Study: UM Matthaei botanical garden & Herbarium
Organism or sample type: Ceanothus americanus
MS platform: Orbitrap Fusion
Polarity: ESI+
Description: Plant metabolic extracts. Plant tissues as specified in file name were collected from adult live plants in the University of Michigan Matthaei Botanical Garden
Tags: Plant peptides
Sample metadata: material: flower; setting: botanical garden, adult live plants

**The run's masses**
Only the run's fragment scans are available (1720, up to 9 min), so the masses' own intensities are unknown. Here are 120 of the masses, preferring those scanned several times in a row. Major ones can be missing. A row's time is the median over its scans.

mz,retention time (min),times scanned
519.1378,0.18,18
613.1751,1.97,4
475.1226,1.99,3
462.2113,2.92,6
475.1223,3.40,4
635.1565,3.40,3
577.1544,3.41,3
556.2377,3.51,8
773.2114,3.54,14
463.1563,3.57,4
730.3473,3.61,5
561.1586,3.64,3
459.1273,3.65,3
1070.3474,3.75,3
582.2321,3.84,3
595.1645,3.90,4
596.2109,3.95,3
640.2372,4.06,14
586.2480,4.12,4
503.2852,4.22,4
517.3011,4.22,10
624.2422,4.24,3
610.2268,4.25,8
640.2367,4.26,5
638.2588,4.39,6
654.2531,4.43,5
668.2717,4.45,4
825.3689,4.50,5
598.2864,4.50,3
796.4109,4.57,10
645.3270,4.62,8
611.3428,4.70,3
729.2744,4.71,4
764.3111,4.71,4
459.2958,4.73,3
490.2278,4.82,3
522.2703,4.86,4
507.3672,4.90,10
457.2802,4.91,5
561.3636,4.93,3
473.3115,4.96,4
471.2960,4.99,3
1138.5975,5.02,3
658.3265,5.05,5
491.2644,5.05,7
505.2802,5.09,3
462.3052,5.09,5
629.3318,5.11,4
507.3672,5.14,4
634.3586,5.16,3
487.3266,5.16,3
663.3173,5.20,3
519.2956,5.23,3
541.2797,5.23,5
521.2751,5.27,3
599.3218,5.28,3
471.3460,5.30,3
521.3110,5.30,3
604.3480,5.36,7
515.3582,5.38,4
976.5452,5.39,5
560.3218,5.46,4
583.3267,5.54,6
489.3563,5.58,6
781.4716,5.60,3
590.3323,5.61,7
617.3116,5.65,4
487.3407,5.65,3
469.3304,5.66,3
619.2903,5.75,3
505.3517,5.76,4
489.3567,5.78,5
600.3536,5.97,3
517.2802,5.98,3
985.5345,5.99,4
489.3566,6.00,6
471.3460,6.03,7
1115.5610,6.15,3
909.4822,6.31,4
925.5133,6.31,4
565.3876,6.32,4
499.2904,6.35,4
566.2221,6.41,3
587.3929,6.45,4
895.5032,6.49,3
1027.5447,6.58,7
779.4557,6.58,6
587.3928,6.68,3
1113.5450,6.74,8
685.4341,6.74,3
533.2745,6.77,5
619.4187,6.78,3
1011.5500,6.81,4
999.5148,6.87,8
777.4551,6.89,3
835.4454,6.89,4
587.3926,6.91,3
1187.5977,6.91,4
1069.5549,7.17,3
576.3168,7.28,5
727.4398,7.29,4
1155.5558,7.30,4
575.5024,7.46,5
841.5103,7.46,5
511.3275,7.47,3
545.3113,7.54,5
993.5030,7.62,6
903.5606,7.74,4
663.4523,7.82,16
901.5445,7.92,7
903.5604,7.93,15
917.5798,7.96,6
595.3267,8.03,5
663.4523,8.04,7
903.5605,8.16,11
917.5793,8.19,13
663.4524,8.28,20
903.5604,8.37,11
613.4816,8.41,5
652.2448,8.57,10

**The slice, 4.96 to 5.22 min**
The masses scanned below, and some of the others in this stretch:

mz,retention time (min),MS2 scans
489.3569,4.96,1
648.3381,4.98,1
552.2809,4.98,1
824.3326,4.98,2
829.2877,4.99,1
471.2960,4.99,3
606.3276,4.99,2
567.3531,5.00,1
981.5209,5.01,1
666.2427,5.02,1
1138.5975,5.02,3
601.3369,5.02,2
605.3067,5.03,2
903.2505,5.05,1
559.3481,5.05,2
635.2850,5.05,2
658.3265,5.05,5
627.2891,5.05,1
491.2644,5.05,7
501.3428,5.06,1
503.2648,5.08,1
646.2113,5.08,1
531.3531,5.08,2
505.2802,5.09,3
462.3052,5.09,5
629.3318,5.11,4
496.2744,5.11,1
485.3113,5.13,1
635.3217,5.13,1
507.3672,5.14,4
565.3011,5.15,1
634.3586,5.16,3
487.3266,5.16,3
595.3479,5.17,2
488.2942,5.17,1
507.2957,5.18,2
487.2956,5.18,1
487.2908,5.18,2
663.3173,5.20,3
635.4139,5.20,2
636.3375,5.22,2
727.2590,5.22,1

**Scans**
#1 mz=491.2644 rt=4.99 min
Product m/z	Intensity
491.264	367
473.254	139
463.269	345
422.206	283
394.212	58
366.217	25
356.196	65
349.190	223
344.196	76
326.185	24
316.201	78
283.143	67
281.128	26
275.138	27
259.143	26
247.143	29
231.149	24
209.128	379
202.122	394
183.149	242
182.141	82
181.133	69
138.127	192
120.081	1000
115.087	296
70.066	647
Ion C28H35N4O4+, likely [M+H]+ of C28H34N4O4; structure open. Likely class: Carboxylic acids and derivatives.
Candidates for C28H34N4O4 [M+H]+, with the chance of each:
- CC(C)C1Oc2ccc(cc2)C=CNC(=O)C(Cc2ccccc2)NC(=O)C1NC(=O)C1CCCN1 (in silico), p=0.13
- not listed, p=0.87
Peak formulas, by exact mass:
- 491.264 C28H35N4O4+ (precursor)
- 473.254 C28H33N4O3+
- 463.269 C27H35N4O3+
- 422.206 C24H28N3O4+
- 394.212 C23H28N3O3+
- 356.196 C20H26N3O3+
- 349.190 C22H25N2O2+
- 344.196 C19H26N3O3+
- 316.201 C18H26N3O2+
- 283.143 C17H19N2O2+
- 209.128 C11H17N2O2+
- 202.122 C13H16NO+
- 183.149 C10H19N2O+
- 181.133 C10H17N2O+
- 138.127 C9H16N+
- 120.081 C8H10N+
- 115.087 C5H11N2O+
- 70.066 C4H8N+

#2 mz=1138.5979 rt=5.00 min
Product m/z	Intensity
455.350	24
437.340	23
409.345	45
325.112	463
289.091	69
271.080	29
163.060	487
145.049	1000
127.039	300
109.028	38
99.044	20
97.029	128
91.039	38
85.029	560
[M+NH4]+ of C54H88O24; a weak lead is CC1(C)CCC2(C(=O)OC3OC(CO)C(O)C(O)C3O)C(O)CC3(C)C(=CCC4C5(C)CCC(OC6OC(CO)C(O)C(OC7OC(CO)C(O)C(OC8OC(CO)C(O)C(O)C8O)C7O)C6O)C(C)(C)C5CCC43C)C2C1 or something close to it.
Peak formulas, by exact mass:
- 409.345 C29H45O+
- 325.112 C12H21O10+
- 289.091 C12H17O8+
- 163.060 C6H11O5+
- 145.049 C6H9O4+
- 127.039 C6H7O3+
- 97.029 C5H5O2+
- 85.029 C4H5O2+

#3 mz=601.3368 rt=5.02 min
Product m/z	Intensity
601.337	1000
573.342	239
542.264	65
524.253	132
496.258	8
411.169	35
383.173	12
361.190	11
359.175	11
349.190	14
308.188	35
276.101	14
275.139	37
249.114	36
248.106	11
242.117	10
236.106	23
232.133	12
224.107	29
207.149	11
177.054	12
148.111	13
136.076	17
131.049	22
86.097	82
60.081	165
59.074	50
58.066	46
Losses from the precursor: CO to 573.342, C3H9N to 542.264. Small ions: 148.111 C10H14N+, 136.076 C8H10NO+, 86.097 C5H12N+, 60.081 C3H10N+, 58.066 C3H8N+. No confident formula. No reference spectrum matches.

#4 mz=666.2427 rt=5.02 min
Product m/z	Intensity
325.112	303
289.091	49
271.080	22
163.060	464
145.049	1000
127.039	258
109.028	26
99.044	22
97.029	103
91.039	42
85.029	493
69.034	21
Ion C24H44NO20+, likely [M+NH4]+ of C24H40O20; structure open.
Candidates for C24H40O20 [M+NH4]+, with the chance of each:
- Cyclotetraglucose, OCC1OC2OCC3OC(OC4C(O)C(CO)OC(OCC5OC(OC(C1O)C2O)C(O)C(O)C5O)C4O)C(O)C(O)C3O, p=0.07
- OC1C2COC3OC(COC4OC(COC5OC(COC(O2)C(O)C1O)C(O)C(O)C5O)C(O)C(O)C4O)C(O)C(O)C3O, p=0.05
- not listed, p=0.88
Peak formulas, by exact mass:
- 325.112 C12H21O10+
- 289.091 C12H17O8+
- 163.060 C6H11O5+
- 145.049 C6H9O4+
- 127.039 C6H7O3+
- 97.029 C5H5O2+
- 91.039 C3H7O3+
- 85.029 C4H5O2+

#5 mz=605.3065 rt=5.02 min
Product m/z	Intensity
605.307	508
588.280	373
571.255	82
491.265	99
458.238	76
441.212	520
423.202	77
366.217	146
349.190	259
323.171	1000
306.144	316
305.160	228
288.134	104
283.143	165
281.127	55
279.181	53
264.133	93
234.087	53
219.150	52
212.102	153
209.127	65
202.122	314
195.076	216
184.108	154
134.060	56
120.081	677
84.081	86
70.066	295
Losses from the precursor: NH3 to 588.280. Small ions: 120.081 C8H10N+, 84.081 C5H10N+, 70.066 C4H8N+. No confident formula. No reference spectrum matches.

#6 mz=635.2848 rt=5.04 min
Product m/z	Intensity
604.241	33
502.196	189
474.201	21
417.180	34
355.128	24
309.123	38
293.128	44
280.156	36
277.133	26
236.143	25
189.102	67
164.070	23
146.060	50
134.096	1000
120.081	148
Ion C37H39N4O6+, likely [M+H]+ of C37H38N4O6; structure open. Likely class: Carboxylic acids and derivatives.
Candidates for C37H38N4O6 [M+H]+, with the chance of each:
- CNC(Cc1ccccc1)C(=O)NC1C(O)=NC(Cc2ccccc2)C(O)=NC(C(=O)O)Cc2ccc(cc2)OC1c1ccccc1 (in silico), p=0.14
- not listed, p=0.86
Peak formulas, by exact mass:
- 502.196 C28H28N3O6+
- 293.128 C18H17N2O2+
- 189.102 C11H13N2O+
- 146.060 C9H8NO+
- 134.096 C9H12N+
- 120.081 C8H10N+

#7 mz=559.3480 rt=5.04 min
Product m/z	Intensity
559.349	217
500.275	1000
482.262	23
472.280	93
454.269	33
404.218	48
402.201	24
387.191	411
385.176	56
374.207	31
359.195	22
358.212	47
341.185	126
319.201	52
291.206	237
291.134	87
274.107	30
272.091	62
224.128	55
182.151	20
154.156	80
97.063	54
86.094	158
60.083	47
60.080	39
Composition C30H47N4O6+; not identified further.
Peak formulas, by exact mass:
- 559.349 C30H47N4O6+ (precursor)
- 500.275 C27H38N3O6+
- 472.280 C26H38N3O5+
- 404.218 C21H30N3O5+
- 387.191 C21H27N2O5+
- 385.176 C21H25N2O5+
- 358.212 C20H28N3O3+
- 341.185 C20H25N2O3+
- 319.201 C18H27N2O3+
- 291.206 C17H27N2O2+
- 291.134 C15H19N2O4+
- 272.091 C15H14NO4+
- 224.128 C12H18NO3+

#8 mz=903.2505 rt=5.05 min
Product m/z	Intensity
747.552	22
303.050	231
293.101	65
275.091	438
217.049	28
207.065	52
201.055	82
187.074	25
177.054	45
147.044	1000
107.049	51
Tentative composition C42H47O22+. A better scan would help confirm this.
Peak formulas, by exact mass:
- 303.050 C15H11O7+
- 293.101 C15H17O6+
- 275.091 C15H15O5+
- 207.065 C11H11O4+
- 201.055 C12H9O3+
- 177.054 C10H9O3+
- 147.044 C9H7O2+
- 107.049 C7H7O+

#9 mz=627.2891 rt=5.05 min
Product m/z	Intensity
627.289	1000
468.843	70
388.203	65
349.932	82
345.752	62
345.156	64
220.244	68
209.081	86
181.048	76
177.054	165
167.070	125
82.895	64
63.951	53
Tentative composition C27H47O16+. A better scan would help confirm this.

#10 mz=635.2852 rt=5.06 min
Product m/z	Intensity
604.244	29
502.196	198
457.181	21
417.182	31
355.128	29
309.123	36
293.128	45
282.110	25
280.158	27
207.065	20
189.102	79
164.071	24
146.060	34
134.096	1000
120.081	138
Ion C37H39N4O6+, likely [M+H]+ of C37H38N4O6; structure open. Likely class: Carboxylic acids and derivatives.
Candidates for C37H38N4O6 [M+H]+, with the chance of each:
- CNC(Cc1ccccc1)C(=O)NC1C(O)=NC(Cc2ccccc2)C(O)=NC(C(=O)O)Cc2ccc(cc2)OC1c1ccccc1 (in silico), p=0.14
- not listed, p=0.86
Peak formulas, by exact mass:
- 502.196 C28H28N3O6+
- 293.128 C18H17N2O2+
- 189.102 C11H13N2O+
- 134.096 C9H12N+
- 120.081 C8H10N+

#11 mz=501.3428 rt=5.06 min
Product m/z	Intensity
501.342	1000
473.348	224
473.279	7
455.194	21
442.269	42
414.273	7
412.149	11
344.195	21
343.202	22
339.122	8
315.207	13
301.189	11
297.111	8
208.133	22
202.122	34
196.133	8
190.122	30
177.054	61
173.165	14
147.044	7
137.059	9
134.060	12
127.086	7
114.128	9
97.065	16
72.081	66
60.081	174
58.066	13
Composition C28H45N4O4+; not identified further.
Peak formulas, by exact mass:
- 501.342 C28H45N4O4+ (precursor)
- 473.348 C27H45N4O3+
- 442.269 C25H36N3O4+
- 344.195 C19H26N3O3+
- 343.202 C20H27N2O3+
- 315.207 C19H27N2O2+
- 208.133 C12H18NO2+
- 202.122 C13H16NO+
- 190.122 C12H16NO+
- 177.054 C10H9O3+
- 173.165 C9H21N2O+
- 134.060 C8H8NO+
- 114.128 C7H16N+
- 97.065 C6H9O+
- 72.081 C4H10N+
- 60.081 C3H10N+
- 58.066 C3H8N+

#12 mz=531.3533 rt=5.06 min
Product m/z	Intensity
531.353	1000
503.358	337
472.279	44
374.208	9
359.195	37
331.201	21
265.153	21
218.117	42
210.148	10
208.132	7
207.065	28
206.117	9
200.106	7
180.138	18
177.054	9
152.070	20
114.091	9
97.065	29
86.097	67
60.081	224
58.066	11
Losses from the precursor: CO to 503.358, C3H9N to 472.279. Small ions: 97.065 C6H9O+, 86.097 C5H12N+, 60.081 C3H10N+. Tentative formulas, best first: C29H47N4O5+, score 0.11. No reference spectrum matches.

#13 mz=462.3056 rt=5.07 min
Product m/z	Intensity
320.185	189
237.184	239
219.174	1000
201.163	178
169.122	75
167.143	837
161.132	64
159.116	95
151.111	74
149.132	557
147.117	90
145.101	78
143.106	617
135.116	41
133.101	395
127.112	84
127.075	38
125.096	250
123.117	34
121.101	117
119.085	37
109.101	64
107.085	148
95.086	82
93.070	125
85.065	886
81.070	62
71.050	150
Ion C23H44NO8+, likely [M+NH4]+ of C23H40O8; structure open.
Peak formulas, by exact mass:
- 237.184 C15H25O2+
- 219.174 C15H23O+
- 201.163 C15H21+
- 169.122 C10H17O2+
- 167.143 C11H19O+
- 161.132 C12H17+
- 159.116 C12H15+
- 151.111 C10H15O+
- 149.132 C11H17+
- 147.117 C11H15+
- 145.101 C11H13+
- 143.106 C8H15O2+
- 135.116 C10H15+
- 133.101 C10H13+
- 127.112 C8H15O+
- 125.096 C8H13O+
- 121.101 C9H13+
- 109.101 C8H13+
- 107.085 C8H11+
- 95.086 C7H11+
- 93.070 C7H9+
- 85.065 C5H9O+
- 81.070 C6H9+
- 71.050 C4H7O+

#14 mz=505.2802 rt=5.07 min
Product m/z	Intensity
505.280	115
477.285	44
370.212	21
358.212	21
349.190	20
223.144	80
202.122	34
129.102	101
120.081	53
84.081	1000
[M+H]+ of C29H36N4O4; a weak lead is Ceanothine B, CC(C)C1Oc2ccc(cc2)C=CNC(=O)C(Cc2ccccc2)NC(=O)C1NC(=O)C1CCCN1C or something close to it.
Peak formulas, by exact mass:
- 505.280 C29H37N4O4+ (precursor)
- 477.285 C28H37N4O3+
- 223.144 C12H19N2O2+
- 129.102 C6H13N2O+
- 120.081 C8H10N+
- 84.081 C5H10N+

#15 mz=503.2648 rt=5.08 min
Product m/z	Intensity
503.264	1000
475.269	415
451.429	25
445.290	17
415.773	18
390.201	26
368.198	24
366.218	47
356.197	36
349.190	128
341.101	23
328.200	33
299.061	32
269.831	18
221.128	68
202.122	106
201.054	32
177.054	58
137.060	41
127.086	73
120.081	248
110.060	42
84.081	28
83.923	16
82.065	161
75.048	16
Ion C29H35N4O4+, likely [M+H]+ of C29H34N4O4; structure open. Likely class: Carboxylic acids and derivatives.
Peak formulas, by exact mass:
- 503.264 C29H35N4O4+ (precursor)
- 475.269 C28H35N4O3+
- 366.218 C22H28N3O2+
- 356.197 C20H26N3O3+
- 349.190 C22H25N2O2+
- 221.128 C12H17N2O2+
- 202.122 C13H16NO+
- 201.054 C12H9O3+
- 177.054 C10H9O3+
- 137.060 C8H9O2+
- 127.086 C6H11N2O+
- 120.081 C8H10N+
- 110.060 C6H8NO+
- 84.081 C5H10N+
- 82.065 C5H8N+

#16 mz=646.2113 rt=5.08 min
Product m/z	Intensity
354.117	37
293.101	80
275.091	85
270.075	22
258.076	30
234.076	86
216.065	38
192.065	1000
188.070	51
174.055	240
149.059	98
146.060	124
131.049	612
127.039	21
Tentative composition C29H37NNaO14+. Another ion of the same compound would help confirm this.
Peak formulas, by exact mass:
- 293.101 C15H17O6+
- 275.091 C15H15O5+
- 234.076 C12H12NO4+
- 192.065 C10H10NO3+
- 188.070 C11H10NO2+
- 174.055 C10H8NO2+
- 149.059 C9H9O2+
- 146.060 C9H8NO+
- 131.049 C9H7O+

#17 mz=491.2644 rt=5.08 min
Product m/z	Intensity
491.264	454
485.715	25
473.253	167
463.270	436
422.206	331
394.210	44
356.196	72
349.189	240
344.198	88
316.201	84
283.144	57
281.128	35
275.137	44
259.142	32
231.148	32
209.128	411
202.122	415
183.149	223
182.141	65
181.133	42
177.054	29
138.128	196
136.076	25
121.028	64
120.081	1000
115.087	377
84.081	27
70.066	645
Ion C28H35N4O4+, likely [M+H]+ of C28H34N4O4; structure open.
Candidates for C28H34N4O4 [M+H]+, with the chance of each:
- CC(C)C1Oc2ccc(cc2)C=CNC(=O)C(Cc2ccccc2)NC(=O)C1NC(=O)C1CCCN1 (in silico), p=0.13
- not listed, p=0.87
Peak formulas, by exact mass:
- 491.264 C28H35N4O4+ (precursor)
- 473.253 C28H33N4O3+
- 463.270 C27H35N4O3+
- 422.206 C24H28N3O4+
- 394.210 C23H28N3O3+
- 356.196 C20H26N3O3+
- 349.189 C22H25N2O2+
- 316.201 C18H26N3O2+
- 283.144 C17H19N2O2+
- 209.128 C11H17N2O2+
- 202.122 C13H16NO+
- 183.149 C10H19N2O+
- 181.133 C10H17N2O+
- 138.128 C9H16N+
- 121.028 C7H5O2+
- 120.081 C8H10N+
- 115.087 C5H11N2O+
- 70.066 C4H8N+

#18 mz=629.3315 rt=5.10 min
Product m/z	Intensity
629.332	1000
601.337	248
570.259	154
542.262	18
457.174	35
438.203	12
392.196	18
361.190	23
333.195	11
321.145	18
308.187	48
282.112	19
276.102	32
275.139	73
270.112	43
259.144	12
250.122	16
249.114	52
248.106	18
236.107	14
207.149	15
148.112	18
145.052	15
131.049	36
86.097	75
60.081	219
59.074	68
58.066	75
Losses from the precursor: CO to 601.337, C3H9N to 570.259. Small ions: 148.112 C10H14N+, 86.097 C5H12N+, 60.081 C3H10N+, 58.066 C3H8N+. No confident formula. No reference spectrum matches.

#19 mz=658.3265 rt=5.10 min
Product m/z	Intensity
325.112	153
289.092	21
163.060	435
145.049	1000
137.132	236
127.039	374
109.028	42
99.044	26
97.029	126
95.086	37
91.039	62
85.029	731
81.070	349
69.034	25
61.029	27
Ion C28H52NO16+, likely [M+NH4]+ of C28H48O16; structure open.
Peak formulas, by exact mass:
- 325.112 C12H21O10+
- 163.060 C6H11O5+
- 145.049 C6H9O4+
- 137.132 C10H17+
- 127.039 C6H7O3+
- 109.028 C6H5O2+
- 97.029 C5H5O2+
- 91.039 C3H7O3+
- 85.029 C4H5O2+
- 81.070 C6H9+

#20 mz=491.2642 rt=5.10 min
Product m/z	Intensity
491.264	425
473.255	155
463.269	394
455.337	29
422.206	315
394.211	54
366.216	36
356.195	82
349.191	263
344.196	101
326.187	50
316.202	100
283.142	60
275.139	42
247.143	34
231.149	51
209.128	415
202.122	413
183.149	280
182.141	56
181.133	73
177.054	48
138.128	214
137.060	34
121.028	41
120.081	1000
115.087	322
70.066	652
Ion C28H35N4O4+, likely [M+H]+ of C28H34N4O4; structure open.
Candidates for C28H34N4O4 [M+H]+, with the chance of each:
- CC(C)C1Oc2ccc(cc2)C=CNC(=O)C(Cc2ccccc2)NC(=O)C1NC(=O)C1CCCN1 (in silico), p=0.13
- not listed, p=0.87
Peak formulas, by exact mass:
- 491.264 C28H35N4O4+ (precursor)
- 473.255 C28H33N4O3+
- 463.269 C27H35N4O3+
- 422.206 C24H28N3O4+
- 394.211 C23H28N3O3+
- 356.195 C20H26N3O3+
- 349.191 C22H25N2O2+
- 344.196 C19H26N3O3+
- 326.187 C19H24N3O2+
- 316.202 C18H26N3O2+
- 275.139 C15H19N2O3+
- 231.149 C14H19N2O+
- 209.128 C11H17N2O2+
- 202.122 C13H16NO+
- 183.149 C10H19N2O+
- 181.133 C10H17N2O+
- 177.054 C10H9O3+
- 138.128 C9H16N+
- 121.028 C7H5O2+
- 120.081 C8H10N+
- 115.087 C5H11N2O+
- 70.066 C4H8N+

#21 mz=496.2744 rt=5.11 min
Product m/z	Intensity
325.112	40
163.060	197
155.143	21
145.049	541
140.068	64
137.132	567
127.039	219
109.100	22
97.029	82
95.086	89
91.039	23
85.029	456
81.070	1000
[M+NH4]+ of C22H38O11; a weak lead is Jasminoside N, CC(C)=CCCC(C)=CCOC1OC(COC2OC(CO)C(O)C(O)C2O)C(O)C(O)C1O or something close to it.
Candidates for C22H38O11 [M+NH4]+, with the chance of each:
- Jasminoside N, CC(C)=CCCC(C)=CCOC1OC(COC2OC(CO)C(O)C(O)C2O)C(O)C(O)C1O, p=0.12
- C=CC(C)(CCC=C(C)C)OC1OC(CO)C(OC2OC(CO)C(O)C(O)C2O)C(O)C1O, p=0.09
- CC(C)=CCCC(C)=CCOC1OC(CO)C(OC2OC(CO)C(O)C(O)C2O)C(O)C1O, p=0.06
- C=CC(C)(CCC=C(C)C)OC1OC(COC2OC(CO)C(O)C(O)C2O)C(O)C(O)C1O (in silico), p=0.03
- not listed, p=0.70
Peak formulas, by exact mass:
- 163.060 C6H11O5+
- 145.049 C6H9O4+
- 137.132 C10H17+
- 127.039 C6H7O3+
- 97.029 C5H5O2+
- 95.086 C7H11+
- 85.029 C4H5O2+
- 81.070 C6H9+

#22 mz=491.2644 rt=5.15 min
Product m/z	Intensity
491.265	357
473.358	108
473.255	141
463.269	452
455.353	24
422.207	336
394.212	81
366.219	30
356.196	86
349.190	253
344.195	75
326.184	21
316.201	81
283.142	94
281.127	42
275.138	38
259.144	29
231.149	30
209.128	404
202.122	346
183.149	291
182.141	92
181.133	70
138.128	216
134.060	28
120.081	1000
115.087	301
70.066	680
Ion C28H35N4O4+, likely [M+H]+ of C28H34N4O4; structure open.
Candidates for C28H34N4O4 [M+H]+, with the chance of each:
- CC(C)C1Oc2ccc(cc2)C=CNC(=O)C(Cc2ccccc2)NC(=O)C1NC(=O)C1CCCN1 (in silico), p=0.13
- not listed, p=0.87
Peak formulas, by exact mass:
- 491.265 C28H35N4O4+ (precursor)
- 473.255 C28H33N4O3+
- 463.269 C27H35N4O3+
- 422.207 C24H28N3O4+
- 394.212 C23H28N3O3+
- 356.196 C20H26N3O3+
- 349.190 C22H25N2O2+
- 344.195 C19H26N3O3+
- 316.201 C18H26N3O2+
- 281.127 C17H17N2O2+
- 209.128 C11H17N2O2+
- 202.122 C13H16NO+
- 183.149 C10H19N2O+
- 181.133 C10H17N2O+
- 138.128 C9H16N+
- 120.081 C8H10N+
- 115.087 C5H11N2O+
- 70.066 C4H8N+

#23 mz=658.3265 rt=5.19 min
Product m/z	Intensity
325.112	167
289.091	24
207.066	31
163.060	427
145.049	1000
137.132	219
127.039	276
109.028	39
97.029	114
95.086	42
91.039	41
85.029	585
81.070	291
Ion C28H52NO16+, likely [M+NH4]+ of C28H48O16; structure open.
Peak formulas, by exact mass:
- 325.112 C12H21O10+
- 163.060 C6H11O5+
- 145.049 C6H9O4+
- 137.132 C10H17+
- 127.039 C6H7O3+
- 97.029 C5H5O2+
- 95.086 C7H11+
- 91.039 C3H7O3+
- 85.029 C4H5O2+
- 81.070 C6H9+

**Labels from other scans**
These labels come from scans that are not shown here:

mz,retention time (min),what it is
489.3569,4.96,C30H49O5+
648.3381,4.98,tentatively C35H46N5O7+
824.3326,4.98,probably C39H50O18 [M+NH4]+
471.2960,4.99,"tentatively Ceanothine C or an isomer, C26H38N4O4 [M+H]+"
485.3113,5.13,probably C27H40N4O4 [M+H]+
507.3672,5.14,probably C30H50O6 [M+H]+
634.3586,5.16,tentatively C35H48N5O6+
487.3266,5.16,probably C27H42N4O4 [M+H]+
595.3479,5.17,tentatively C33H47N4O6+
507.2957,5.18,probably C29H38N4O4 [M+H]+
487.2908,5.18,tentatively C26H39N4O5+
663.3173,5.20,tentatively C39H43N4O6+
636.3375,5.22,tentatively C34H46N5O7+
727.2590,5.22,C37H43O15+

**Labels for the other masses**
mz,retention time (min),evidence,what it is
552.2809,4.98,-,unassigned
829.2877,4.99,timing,probably [M+Na]+ of the molecule that gives 824.3326 (C39H50O18)
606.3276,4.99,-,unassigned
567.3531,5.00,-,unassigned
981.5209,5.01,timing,probably [2M+H]+ of the molecule that gives 491.2644 (C28H34N4O4)
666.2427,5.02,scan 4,probably C24H40O20 [M+NH4]+
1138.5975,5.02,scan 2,"tentatively CC1(C)CCC2(C(=O)OC3OC(CO)C(O)C(O)C3O)C(O)CC3(C)C(=CCC4C5(C)CCC(OC6OC(CO)C(O)C(OC7OC(CO)C(O)C(OC8OC(CO)C(O)C(O)C8O)C7O)C6O)C(C)(C)C5CCC43C)C2C1 or an isomer, C54H88O24 [M+NH4]+"
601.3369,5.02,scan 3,unassigned
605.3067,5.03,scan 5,unassigned
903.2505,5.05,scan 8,tentatively C42H47O22+
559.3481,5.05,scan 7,C30H47N4O6+
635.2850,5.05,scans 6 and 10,probably C37H38N4O6 [M+H]+
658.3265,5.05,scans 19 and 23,probably C28H48O16 [M+NH4]+
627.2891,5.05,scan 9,tentatively C27H47O16+
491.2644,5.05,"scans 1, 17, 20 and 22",probably C28H34N4O4 [M+H]+
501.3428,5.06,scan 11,C28H45N4O4+
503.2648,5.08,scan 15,probably C29H34N4O4 [M+H]+
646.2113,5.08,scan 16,tentatively C29H37NNaO14+
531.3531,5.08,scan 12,unassigned
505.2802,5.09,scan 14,"tentatively Ceanothine B or an isomer, C29H36N4O4 [M+H]+"
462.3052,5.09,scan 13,probably C23H40O8 [M+NH4]+
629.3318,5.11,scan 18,unassigned
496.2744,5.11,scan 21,"tentatively Jasminoside N or an isomer, C22H38O11 [M+NH4]+"
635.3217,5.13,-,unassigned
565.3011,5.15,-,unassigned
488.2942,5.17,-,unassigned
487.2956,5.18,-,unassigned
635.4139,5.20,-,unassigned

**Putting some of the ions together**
- At 4.98 min, 2 masses probably come from one molecule, C39H50O18: 824.3326 [M+NH4]+ and 829.2877 [M+Na]+.
- At 5.05 min, 2 masses probably come from one molecule, C28H34N4O4: 491.2644 [M+H]+ and 981.5209 [2M+H]+.